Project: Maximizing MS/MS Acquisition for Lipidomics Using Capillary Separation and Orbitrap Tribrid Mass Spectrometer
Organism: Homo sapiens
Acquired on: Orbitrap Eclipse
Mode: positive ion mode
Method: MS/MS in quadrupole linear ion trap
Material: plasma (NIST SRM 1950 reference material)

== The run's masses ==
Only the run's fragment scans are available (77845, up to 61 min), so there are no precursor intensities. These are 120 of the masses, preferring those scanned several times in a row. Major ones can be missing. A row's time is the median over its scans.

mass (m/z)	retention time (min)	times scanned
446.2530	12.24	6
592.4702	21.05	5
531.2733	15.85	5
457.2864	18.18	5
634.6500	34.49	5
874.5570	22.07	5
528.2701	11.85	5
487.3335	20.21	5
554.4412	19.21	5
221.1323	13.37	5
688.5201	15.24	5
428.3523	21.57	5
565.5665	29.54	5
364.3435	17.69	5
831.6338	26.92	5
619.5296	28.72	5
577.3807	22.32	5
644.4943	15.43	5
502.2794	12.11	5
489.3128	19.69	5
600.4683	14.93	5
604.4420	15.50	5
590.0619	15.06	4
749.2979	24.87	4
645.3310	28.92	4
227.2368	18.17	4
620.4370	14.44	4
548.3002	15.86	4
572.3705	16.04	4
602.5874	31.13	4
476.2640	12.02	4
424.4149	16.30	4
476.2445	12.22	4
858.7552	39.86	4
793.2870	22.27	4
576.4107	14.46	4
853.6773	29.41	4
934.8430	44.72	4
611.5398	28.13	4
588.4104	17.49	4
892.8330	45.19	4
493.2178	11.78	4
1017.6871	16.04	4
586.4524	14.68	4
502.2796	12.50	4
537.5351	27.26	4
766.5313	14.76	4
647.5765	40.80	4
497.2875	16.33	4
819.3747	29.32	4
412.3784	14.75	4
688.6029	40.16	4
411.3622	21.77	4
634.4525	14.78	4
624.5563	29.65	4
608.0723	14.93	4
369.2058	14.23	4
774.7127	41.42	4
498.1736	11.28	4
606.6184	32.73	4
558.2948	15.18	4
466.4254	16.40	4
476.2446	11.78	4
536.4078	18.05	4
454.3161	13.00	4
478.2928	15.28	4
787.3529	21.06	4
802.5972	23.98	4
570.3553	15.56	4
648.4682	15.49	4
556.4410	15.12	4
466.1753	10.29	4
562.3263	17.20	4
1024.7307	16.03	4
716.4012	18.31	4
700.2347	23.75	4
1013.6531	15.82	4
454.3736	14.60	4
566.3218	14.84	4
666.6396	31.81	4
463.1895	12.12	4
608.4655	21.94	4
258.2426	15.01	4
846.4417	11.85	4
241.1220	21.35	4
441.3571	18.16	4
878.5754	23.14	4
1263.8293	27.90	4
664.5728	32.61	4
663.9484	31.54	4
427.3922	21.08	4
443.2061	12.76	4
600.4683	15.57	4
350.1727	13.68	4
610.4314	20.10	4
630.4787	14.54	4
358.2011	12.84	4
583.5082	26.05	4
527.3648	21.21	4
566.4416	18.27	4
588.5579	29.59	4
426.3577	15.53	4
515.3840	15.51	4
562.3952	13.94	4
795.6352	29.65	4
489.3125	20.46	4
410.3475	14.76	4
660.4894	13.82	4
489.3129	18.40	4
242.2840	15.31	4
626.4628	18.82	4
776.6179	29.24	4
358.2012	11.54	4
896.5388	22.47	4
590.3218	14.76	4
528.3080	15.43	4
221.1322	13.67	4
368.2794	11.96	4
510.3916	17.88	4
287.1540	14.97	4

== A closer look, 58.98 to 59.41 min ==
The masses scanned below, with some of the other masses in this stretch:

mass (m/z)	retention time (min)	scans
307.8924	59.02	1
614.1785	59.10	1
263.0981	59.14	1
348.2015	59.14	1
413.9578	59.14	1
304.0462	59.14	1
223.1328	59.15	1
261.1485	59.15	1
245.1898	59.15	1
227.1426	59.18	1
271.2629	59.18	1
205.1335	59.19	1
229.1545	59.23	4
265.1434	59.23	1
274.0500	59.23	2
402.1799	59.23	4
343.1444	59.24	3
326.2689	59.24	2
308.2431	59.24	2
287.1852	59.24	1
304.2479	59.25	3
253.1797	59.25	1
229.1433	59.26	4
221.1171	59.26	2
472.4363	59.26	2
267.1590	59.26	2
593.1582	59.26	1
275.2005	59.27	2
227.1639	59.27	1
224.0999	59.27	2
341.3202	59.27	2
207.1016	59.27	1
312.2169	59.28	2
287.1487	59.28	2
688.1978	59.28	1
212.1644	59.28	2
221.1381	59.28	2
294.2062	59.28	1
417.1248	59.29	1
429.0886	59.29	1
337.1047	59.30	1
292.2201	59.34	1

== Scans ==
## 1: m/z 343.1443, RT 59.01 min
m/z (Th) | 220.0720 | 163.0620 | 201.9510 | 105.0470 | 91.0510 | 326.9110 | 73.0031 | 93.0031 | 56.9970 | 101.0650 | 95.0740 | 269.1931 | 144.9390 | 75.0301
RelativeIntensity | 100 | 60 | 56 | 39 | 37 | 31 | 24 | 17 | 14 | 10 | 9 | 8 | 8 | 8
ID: Not annotated.

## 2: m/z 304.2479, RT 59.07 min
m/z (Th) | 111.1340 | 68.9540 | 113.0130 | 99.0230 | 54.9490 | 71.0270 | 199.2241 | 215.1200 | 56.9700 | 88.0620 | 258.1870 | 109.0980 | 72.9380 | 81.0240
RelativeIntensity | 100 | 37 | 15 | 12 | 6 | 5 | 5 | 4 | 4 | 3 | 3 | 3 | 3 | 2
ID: Ion formula probably C16H34NO4+. A better scan would help confirm this. Much of the strong signal is not assigned to this ion.

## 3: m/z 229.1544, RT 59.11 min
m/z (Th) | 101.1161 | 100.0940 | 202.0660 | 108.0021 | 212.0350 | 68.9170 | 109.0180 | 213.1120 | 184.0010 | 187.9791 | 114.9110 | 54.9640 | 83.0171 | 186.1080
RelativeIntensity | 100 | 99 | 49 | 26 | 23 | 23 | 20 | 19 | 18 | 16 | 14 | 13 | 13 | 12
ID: Ion formula probably C11H21N2O3+. A better scan would help confirm this. Much of the strong signal is not assigned to this ion.

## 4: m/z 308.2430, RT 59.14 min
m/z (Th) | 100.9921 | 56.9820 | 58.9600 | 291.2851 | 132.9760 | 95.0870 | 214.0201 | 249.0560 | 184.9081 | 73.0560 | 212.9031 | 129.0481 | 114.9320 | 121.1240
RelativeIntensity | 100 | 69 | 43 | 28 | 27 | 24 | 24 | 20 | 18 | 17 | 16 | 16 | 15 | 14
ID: Unknown.

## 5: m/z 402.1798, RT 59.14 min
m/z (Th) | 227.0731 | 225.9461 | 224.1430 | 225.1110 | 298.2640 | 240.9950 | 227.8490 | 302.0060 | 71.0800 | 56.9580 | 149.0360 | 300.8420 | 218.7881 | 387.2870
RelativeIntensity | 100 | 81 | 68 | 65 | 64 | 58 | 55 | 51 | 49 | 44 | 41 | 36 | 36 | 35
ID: Not annotated.

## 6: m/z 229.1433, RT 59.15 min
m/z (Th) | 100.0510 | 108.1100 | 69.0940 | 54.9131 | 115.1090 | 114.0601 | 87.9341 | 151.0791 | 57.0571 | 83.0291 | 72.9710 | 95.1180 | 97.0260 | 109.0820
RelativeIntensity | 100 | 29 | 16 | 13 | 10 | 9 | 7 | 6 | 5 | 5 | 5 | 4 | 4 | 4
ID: Ion formula probably C12H21O4+.

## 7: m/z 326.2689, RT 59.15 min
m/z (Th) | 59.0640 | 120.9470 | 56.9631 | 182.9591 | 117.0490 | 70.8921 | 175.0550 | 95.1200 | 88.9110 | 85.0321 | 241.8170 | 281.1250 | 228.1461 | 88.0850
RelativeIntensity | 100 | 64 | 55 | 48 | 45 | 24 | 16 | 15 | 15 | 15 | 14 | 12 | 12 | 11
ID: Ion formula probably C19H36NO3+. Much of the strong signal is not assigned to this ion.

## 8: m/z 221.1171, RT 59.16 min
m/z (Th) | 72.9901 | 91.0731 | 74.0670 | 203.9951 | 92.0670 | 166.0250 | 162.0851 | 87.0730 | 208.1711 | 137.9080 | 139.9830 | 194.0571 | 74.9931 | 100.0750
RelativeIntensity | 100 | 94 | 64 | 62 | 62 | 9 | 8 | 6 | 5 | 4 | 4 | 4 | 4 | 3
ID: Ion formula probably C13H17O3+. A better scan would help confirm this. Much of the strong signal is not assigned to this ion.

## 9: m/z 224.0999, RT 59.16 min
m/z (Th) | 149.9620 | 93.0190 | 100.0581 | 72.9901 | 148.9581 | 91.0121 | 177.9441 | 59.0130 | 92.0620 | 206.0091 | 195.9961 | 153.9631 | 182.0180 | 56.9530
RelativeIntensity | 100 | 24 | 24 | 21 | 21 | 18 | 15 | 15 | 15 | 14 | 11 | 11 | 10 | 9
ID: No annotation.

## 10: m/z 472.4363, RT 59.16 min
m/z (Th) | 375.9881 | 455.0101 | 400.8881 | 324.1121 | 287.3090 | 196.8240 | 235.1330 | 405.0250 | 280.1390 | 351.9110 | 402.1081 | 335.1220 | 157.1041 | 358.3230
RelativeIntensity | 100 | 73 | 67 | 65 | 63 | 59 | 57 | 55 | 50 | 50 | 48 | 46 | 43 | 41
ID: Ion formula probably C28H58NO4+. Much of the strong signal is not assigned to this ion.

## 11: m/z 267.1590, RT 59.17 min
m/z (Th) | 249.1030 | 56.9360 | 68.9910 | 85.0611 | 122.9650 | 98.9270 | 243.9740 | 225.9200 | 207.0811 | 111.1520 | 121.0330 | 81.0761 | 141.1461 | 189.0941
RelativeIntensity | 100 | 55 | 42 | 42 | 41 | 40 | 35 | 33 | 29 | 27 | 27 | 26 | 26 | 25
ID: Ion formula probably C15H23O4+. Much of the strong signal is not assigned to this ion.

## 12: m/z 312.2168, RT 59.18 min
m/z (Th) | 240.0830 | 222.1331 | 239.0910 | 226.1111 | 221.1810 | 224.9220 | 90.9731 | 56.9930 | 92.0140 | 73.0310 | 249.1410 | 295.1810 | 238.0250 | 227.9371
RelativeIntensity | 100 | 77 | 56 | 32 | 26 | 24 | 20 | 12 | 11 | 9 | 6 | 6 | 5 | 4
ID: Ion formula probably C17H30NO4+. This ion alone may not settle the call. Much of the strong signal is not assigned to this ion.

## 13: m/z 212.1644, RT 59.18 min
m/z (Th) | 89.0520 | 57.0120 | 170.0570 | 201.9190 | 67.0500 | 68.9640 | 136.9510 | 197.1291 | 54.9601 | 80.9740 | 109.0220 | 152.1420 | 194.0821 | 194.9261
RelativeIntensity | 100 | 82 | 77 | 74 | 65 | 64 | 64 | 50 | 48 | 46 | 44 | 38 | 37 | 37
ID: Ion formula probably C12H22NO2+.

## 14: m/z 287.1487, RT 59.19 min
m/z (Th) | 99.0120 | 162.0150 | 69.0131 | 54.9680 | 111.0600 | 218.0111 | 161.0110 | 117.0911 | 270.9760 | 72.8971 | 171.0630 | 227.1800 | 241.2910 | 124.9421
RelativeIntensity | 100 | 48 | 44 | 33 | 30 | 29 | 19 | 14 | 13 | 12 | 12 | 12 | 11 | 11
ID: No confident match or formula.

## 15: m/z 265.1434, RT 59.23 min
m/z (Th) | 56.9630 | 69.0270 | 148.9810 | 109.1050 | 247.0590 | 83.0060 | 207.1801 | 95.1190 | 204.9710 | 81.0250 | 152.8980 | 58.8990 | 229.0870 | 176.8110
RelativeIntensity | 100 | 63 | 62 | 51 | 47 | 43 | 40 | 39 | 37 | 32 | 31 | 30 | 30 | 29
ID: Ion formula probably C15H21O4+. Much of the strong signal is not assigned to this ion.

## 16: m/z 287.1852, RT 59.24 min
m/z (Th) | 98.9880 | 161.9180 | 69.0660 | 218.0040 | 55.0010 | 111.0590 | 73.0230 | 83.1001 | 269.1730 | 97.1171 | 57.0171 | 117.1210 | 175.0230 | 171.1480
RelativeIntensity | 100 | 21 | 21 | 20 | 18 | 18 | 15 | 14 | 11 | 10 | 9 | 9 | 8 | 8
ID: Losses from the precursor: H2O to 269.1730.

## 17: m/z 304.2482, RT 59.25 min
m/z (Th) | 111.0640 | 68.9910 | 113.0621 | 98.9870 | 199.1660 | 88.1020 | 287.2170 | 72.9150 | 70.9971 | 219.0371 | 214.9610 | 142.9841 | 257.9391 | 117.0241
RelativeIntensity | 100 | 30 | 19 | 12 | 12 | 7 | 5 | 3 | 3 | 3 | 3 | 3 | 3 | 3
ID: Ion formula probably C16H34NO4+. A better scan would help confirm this.

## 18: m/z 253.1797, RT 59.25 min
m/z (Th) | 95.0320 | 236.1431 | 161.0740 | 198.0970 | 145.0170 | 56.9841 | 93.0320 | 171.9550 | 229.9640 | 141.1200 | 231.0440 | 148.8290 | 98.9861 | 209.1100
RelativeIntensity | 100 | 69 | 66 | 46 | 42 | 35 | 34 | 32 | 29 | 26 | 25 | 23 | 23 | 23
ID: No confident match or formula.

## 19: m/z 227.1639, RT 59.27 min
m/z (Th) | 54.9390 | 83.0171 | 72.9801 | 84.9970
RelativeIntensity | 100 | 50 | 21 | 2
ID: Ion formula C13H23O3+; adduct and structure open. A better scan would help confirm this. Much of the strong signal is not assigned to this ion.

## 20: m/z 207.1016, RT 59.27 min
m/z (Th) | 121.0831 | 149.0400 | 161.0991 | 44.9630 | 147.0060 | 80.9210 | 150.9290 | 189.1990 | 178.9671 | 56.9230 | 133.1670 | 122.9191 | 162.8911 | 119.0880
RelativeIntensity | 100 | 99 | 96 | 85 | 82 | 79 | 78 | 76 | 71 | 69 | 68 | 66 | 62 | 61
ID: Ion formula probably C12H15O3+. Much of the strong signal is not assigned to this ion.

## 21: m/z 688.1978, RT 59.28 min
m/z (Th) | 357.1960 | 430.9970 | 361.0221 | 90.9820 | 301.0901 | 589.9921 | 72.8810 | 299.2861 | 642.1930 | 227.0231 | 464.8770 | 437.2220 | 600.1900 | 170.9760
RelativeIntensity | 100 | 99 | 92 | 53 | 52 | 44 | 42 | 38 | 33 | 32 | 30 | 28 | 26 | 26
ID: Ranked ion formulas (unconfirmed): C27H40NNaO16P+, score 0.14.

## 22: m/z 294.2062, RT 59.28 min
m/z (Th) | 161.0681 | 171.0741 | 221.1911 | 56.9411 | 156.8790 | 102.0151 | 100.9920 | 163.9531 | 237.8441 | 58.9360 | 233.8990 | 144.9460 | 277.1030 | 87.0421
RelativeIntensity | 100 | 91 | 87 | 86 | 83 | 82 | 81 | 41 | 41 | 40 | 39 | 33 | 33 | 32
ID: Ion formula probably C17H28NO3+. Much of the strong signal is not assigned to this ion.

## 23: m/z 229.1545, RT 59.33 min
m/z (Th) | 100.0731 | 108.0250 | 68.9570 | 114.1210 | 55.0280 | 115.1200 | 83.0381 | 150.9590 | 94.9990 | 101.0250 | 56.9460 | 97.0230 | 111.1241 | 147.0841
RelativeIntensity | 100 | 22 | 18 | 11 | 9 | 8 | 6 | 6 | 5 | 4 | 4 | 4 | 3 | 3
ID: Ion formula probably C11H21N2O3+. A better scan would help confirm this. Much of the strong signal is not assigned to this ion.

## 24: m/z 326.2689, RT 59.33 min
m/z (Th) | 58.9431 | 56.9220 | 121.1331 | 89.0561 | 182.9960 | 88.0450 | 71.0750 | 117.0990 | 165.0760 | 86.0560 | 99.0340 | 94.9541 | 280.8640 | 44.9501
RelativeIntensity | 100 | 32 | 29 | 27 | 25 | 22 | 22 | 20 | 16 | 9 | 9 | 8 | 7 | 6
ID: Ion formula probably C19H36NO3+. Much of the strong signal is not assigned to this ion.

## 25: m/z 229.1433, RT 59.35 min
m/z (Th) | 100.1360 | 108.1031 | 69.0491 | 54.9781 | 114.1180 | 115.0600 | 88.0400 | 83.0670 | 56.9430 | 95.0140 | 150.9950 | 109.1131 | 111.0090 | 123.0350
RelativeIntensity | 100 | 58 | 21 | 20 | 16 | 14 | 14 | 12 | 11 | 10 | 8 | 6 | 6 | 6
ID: Ion formula probably C12H21O4+. This ion alone may not settle the call. Much of the strong signal is not assigned to this ion.

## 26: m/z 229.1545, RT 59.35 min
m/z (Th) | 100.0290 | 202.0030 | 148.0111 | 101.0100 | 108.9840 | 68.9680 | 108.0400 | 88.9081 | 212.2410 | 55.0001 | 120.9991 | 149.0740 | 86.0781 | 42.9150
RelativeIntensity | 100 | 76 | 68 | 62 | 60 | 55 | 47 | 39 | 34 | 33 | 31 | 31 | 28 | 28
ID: Ion formula probably C11H21N2O3+. A better scan would help confirm this. Much of the strong signal is not assigned to this ion.

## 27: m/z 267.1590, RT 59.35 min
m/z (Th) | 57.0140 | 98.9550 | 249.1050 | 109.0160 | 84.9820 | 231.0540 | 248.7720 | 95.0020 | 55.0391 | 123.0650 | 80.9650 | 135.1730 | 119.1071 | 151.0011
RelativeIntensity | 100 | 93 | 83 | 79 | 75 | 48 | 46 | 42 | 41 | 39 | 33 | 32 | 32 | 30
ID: Ion formula probably C15H23O4+. Much of the strong signal is not assigned to this ion.

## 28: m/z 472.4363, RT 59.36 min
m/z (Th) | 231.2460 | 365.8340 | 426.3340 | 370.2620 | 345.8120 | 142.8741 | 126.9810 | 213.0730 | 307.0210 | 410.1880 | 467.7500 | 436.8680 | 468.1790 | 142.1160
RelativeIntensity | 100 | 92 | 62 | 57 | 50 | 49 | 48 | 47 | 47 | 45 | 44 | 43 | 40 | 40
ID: Ion formula probably C28H58NO4+. This ion alone may not settle the call. Much of the strong signal is not assigned to this ion.

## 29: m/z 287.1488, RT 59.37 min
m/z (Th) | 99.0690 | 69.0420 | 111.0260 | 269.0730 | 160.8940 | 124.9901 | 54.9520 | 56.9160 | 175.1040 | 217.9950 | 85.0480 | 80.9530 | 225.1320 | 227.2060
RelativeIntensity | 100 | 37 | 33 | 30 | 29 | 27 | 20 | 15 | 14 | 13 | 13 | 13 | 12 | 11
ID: Unknown.

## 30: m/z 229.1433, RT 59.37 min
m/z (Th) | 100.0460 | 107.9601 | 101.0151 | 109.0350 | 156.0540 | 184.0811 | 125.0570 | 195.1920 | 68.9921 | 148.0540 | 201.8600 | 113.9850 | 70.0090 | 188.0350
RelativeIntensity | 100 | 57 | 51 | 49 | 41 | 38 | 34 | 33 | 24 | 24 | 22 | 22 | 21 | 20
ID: Ion formula probably C12H21O4+. This ion alone may not settle the call. Much of the strong signal is not assigned to this ion.

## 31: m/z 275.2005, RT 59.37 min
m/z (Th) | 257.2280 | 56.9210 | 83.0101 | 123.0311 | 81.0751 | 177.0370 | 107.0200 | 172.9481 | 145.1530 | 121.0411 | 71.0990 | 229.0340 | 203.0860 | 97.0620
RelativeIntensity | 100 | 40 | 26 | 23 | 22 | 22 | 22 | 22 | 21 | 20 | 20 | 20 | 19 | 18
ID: Unknown.

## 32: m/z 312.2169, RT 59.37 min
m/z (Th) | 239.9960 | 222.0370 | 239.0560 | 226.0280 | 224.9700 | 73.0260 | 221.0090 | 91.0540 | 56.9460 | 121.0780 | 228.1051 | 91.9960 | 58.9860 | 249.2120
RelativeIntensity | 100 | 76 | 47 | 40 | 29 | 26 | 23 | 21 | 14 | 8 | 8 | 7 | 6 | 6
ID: Ion formula probably C17H30NO4+. Much of the strong signal is not assigned to this ion.

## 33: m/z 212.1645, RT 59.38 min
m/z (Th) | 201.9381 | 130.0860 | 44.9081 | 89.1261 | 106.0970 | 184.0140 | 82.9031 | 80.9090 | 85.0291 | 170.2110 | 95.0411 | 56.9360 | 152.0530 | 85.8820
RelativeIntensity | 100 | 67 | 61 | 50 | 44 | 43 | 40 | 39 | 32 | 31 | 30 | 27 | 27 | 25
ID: Ion C12H22NO2+, likely [M+H]+ of C12H21NO2; structure open.

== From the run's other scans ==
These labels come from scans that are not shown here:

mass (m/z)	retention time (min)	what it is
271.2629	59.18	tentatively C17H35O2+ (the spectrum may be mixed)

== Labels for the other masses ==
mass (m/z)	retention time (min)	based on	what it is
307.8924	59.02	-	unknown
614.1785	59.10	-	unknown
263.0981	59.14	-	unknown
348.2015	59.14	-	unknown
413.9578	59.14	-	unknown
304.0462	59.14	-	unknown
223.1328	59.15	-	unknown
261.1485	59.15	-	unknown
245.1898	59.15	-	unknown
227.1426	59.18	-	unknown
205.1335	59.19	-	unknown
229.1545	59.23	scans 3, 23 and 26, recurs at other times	tentatively C11H21N2O3+ (the spectrum may be mixed) (perhaps background, or a peak's tail)
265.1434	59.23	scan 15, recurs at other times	tentatively C15H21O4+ (the spectrum may be mixed) (perhaps background, or a peak's tail)
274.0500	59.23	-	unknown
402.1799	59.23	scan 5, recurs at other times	unknown (perhaps background, or a peak's tail)
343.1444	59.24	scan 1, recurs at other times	unknown (perhaps background, or a peak's tail)
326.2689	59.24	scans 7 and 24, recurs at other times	tentatively C19H36NO3+ (the spectrum may be mixed) (perhaps background, or a peak's tail)
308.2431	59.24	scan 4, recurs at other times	unknown (perhaps background, or a peak's tail)
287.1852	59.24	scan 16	unknown
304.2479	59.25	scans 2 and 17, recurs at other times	tentatively C16H34NO4+ (the spectrum may be mixed) (perhaps background, or a peak's tail)
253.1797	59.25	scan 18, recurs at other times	unknown (perhaps background, or a peak's tail)
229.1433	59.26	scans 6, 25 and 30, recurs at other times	tentatively C12H21O4+ (perhaps background, or a peak's tail)
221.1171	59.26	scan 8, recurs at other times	tentatively C13H17O3+ (the spectrum may be mixed) (perhaps background, or a peak's tail)
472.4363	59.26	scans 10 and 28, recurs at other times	tentatively C28H58NO4+ (the spectrum may be mixed) (perhaps background, or a peak's tail)
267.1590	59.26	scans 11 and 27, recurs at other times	tentatively C15H23O4+ (the spectrum may be mixed) (perhaps background, or a peak's tail)
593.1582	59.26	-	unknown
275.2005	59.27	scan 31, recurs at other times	unknown (perhaps background, or a peak's tail)
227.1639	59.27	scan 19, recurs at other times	probably C13H23O3+ (the spectrum may be mixed) (perhaps background, or a peak's tail)
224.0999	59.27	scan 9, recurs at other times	unknown (perhaps background, or a peak's tail)
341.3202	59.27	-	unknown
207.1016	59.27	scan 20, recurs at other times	tentatively C12H15O3+ (the spectrum may be mixed) (perhaps background, or a peak's tail)
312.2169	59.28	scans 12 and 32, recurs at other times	tentatively C17H30NO4+ (the spectrum may be mixed) (perhaps background, or a peak's tail)
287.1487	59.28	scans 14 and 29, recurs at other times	unknown (perhaps background, or a peak's tail)
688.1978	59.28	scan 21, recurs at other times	unknown (perhaps background, or a peak's tail)
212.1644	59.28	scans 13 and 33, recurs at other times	probably C12H21NO2 [M+H]+ (perhaps background, or a peak's tail)
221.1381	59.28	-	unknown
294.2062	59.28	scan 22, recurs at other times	tentatively C17H28NO3+ (the spectrum may be mixed) (perhaps background, or a peak's tail)
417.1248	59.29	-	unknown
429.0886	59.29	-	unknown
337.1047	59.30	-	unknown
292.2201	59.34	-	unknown